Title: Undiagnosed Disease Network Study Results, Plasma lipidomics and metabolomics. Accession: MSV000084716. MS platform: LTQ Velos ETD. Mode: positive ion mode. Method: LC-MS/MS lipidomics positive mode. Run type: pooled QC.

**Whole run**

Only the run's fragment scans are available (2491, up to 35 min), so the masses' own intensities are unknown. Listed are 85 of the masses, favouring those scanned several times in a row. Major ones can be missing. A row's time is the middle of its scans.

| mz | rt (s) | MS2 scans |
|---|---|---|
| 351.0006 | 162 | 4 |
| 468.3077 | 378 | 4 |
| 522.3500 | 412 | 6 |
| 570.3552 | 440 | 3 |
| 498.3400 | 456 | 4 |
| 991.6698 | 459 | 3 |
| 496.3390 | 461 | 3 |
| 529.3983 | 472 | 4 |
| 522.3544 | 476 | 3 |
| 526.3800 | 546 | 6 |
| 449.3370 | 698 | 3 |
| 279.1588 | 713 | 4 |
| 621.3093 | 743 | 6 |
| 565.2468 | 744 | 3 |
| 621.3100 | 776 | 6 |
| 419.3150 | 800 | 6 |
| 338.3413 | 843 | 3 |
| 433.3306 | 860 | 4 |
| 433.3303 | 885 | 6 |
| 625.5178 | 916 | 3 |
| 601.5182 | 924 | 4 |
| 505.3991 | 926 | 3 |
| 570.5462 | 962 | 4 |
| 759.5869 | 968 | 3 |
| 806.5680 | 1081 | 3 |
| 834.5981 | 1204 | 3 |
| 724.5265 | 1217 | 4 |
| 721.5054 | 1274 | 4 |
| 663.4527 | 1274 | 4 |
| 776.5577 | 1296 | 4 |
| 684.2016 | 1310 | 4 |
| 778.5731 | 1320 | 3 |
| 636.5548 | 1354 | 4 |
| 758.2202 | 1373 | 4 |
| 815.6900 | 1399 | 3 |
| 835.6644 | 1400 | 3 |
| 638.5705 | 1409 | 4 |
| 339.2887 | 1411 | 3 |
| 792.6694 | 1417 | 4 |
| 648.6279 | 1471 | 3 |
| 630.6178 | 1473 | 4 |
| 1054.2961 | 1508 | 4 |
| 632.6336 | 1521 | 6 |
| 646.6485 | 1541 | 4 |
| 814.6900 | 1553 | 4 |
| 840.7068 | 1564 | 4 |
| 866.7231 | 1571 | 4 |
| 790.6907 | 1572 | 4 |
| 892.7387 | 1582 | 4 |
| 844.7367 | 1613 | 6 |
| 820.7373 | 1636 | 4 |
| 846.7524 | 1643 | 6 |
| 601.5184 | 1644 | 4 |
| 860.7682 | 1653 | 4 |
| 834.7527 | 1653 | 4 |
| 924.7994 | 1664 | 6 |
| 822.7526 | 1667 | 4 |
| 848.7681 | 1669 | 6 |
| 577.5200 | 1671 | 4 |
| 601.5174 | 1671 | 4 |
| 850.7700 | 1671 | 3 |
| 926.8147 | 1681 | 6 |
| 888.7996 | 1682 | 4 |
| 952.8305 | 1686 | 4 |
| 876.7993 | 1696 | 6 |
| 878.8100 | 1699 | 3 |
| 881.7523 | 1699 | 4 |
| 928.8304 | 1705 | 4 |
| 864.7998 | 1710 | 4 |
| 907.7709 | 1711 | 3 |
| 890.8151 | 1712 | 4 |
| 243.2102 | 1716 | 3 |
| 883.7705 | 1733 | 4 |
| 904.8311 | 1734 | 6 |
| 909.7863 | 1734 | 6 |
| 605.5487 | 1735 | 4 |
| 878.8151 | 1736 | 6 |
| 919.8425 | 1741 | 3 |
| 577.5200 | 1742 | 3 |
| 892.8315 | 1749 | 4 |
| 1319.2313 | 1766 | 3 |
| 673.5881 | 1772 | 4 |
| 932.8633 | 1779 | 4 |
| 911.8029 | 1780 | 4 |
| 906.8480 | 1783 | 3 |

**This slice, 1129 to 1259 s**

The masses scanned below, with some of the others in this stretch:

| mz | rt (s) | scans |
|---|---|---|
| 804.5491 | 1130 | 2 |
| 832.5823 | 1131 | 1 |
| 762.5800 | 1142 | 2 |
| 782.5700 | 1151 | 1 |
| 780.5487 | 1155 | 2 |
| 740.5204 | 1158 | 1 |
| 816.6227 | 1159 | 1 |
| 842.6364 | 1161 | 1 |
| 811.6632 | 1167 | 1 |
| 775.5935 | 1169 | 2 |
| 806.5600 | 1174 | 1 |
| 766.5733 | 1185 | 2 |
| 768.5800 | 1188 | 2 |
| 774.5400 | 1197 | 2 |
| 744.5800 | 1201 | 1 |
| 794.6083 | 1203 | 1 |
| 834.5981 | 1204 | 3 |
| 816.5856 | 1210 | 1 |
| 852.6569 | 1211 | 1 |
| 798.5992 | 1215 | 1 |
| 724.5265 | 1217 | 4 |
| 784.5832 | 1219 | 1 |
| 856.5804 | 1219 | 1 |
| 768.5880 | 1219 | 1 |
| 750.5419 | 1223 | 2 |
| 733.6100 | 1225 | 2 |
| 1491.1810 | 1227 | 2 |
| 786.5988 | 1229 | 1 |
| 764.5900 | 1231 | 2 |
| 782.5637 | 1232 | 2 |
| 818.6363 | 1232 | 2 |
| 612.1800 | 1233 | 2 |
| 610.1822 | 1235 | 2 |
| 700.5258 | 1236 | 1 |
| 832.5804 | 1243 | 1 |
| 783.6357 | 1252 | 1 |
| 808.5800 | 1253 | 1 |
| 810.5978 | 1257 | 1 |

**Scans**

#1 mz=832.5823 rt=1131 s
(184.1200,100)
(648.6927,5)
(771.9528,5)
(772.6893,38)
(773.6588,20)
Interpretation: Best ion formula, uncertain: C48H83NO8P+. This scan alone may not settle the call. Some main peaks are unassigned, so the spectrum may be mixed.

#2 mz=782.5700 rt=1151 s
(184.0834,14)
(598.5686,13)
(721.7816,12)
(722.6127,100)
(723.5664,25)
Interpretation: Best ion formula, uncertain: C44H81NO8P+. This scan alone may not settle the call. Some main peaks are unassigned, so the spectrum may be mixed.

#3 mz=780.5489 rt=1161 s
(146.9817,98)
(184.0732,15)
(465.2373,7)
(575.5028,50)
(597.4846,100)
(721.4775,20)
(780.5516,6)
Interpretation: C42H80NNaO8P+; most likely C42H80NO8P as [M+Na]+. No structure assigned. Class: Glycerophospholipids.
Assigned peaks:
146.9817: C2H5NaO4P+
465.2373: C23H39NaO6P+
575.5028: C37H67O4+
721.4775: C39H71NaO8P+ (C3H9N lost)
780.5516: C42H80NNaO8P+ (precursor)

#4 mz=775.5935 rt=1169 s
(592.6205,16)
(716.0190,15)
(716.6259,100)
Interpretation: Best ion formula, uncertain: C42H84N2O8P+.

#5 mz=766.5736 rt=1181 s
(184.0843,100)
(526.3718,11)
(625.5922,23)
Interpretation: Best ion formula, uncertain: C44H81NO7P+.

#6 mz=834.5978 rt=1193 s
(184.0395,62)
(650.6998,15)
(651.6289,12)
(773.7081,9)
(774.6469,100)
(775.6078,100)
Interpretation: Best ion formula, uncertain: C48H85NO8P+.

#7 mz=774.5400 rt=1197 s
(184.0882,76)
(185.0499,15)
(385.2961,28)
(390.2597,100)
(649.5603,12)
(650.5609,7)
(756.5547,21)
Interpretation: Best ion formula, uncertain: C45H77NO7P+. This scan alone may not settle the call.

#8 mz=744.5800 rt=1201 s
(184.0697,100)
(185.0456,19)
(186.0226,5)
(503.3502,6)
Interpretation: Best ion formula, uncertain: C42H81NO7P+. The selected precursor is its M+2 isotope peak.

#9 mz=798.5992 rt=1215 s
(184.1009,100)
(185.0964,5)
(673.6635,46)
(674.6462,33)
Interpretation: Best ion formula, uncertain: C45H85NO8P+.
Assigned peaks:
185.0964: C13H13O+
674.6462: C44H84NO3+ (CHO5P lost)

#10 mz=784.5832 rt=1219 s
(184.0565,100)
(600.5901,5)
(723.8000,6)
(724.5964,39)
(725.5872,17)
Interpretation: Best ion formula, uncertain: C44H83NO8P+.

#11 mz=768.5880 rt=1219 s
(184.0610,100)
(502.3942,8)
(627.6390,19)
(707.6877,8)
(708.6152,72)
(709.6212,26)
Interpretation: Best ion formula, uncertain: C44H83NO7P+. This scan alone may not settle the call.

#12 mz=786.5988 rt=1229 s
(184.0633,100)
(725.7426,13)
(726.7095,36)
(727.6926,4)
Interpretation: Best ion formula, uncertain: C44H85NO8P+.

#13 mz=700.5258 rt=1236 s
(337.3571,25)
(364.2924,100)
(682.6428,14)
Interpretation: Composition C39H75NO7P+; not identified further. This scan alone may not settle the call.

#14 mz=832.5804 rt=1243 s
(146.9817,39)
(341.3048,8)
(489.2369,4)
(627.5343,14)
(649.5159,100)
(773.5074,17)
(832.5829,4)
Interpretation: A weak lead: PC 38:4, C46H84NO8P, [M+Na]+.
Assigned peaks:
146.9817: C2H5NaO4P+
341.3048: C21H41O3+
489.2369: C25H39NaO6P+
627.5343: C41H71O4+
773.5074: C43H75NaO8P+ (C3H9N lost)
832.5829: C46H84NNaO8P+ (precursor)

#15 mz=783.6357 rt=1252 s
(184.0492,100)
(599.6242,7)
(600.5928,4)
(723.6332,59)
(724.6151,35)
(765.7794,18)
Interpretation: Best ion formula, uncertain: C45H88N2O6P+. This scan alone may not settle the call.

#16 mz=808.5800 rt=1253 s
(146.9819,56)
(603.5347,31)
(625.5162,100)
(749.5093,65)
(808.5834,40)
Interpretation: Best ion formula, uncertain: C44H84NNaO8P+. Class: Glycerophospholipids.
Assigned peaks:
146.9819: C2H5NaO4P+
603.5347: C39H71O4+
749.5093: C41H75NaO8P+ (C3H9N lost)
808.5834: C44H84NNaO8P+ (precursor)

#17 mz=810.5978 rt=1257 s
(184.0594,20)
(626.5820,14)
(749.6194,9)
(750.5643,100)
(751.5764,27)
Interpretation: Best ion formula, uncertain: C46H85NO8P+. Some main peaks are unassigned, so the spectrum may be mixed.

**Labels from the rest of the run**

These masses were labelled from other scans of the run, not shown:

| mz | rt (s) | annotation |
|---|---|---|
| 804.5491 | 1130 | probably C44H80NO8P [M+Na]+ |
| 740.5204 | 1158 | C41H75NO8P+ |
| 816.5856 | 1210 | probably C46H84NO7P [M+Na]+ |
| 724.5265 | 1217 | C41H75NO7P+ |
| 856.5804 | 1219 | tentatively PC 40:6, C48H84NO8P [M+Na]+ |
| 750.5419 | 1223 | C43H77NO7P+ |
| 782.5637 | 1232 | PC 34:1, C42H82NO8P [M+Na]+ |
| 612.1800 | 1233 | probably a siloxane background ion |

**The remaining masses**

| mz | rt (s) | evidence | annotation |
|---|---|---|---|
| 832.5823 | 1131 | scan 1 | tentatively C48H83NO8P+ (the spectrum may be mixed) |
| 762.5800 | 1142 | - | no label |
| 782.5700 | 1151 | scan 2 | tentatively C44H81NO8P+ (the spectrum may be mixed) |
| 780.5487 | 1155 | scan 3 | probably C42H80NO8P [M+Na]+ |
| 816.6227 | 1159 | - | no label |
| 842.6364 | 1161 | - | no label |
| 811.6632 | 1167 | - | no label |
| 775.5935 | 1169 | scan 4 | tentatively C42H84N2O8P+ |
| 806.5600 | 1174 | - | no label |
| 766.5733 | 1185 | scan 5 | tentatively C44H81NO7P+ |
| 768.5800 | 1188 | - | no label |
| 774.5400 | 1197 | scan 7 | tentatively C45H77NO7P+ |
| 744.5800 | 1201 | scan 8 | perhaps an isotope peak of C42H81NO7P+ |
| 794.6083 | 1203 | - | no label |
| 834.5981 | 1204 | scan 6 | tentatively C48H85NO8P+ |
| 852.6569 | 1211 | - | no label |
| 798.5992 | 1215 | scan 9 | tentatively C45H85NO8P+ |
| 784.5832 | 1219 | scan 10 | tentatively C44H83NO8P+ |
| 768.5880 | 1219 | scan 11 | tentatively C44H83NO7P+ |
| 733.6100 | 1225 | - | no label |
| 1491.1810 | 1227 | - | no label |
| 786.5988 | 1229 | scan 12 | tentatively C44H85NO8P+ |
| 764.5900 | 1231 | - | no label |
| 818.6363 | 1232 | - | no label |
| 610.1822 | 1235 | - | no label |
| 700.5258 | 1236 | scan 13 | probably C39H75NO7P+ |
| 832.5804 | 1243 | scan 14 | tentatively PC 38:4, C46H84NO8P [M+Na]+ |
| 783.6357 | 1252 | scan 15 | tentatively C45H88N2O6P+ |
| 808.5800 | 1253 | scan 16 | tentatively C44H84NNaO8P+ |
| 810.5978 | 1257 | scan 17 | tentatively C46H85NO8P+ (the spectrum may be mixed) |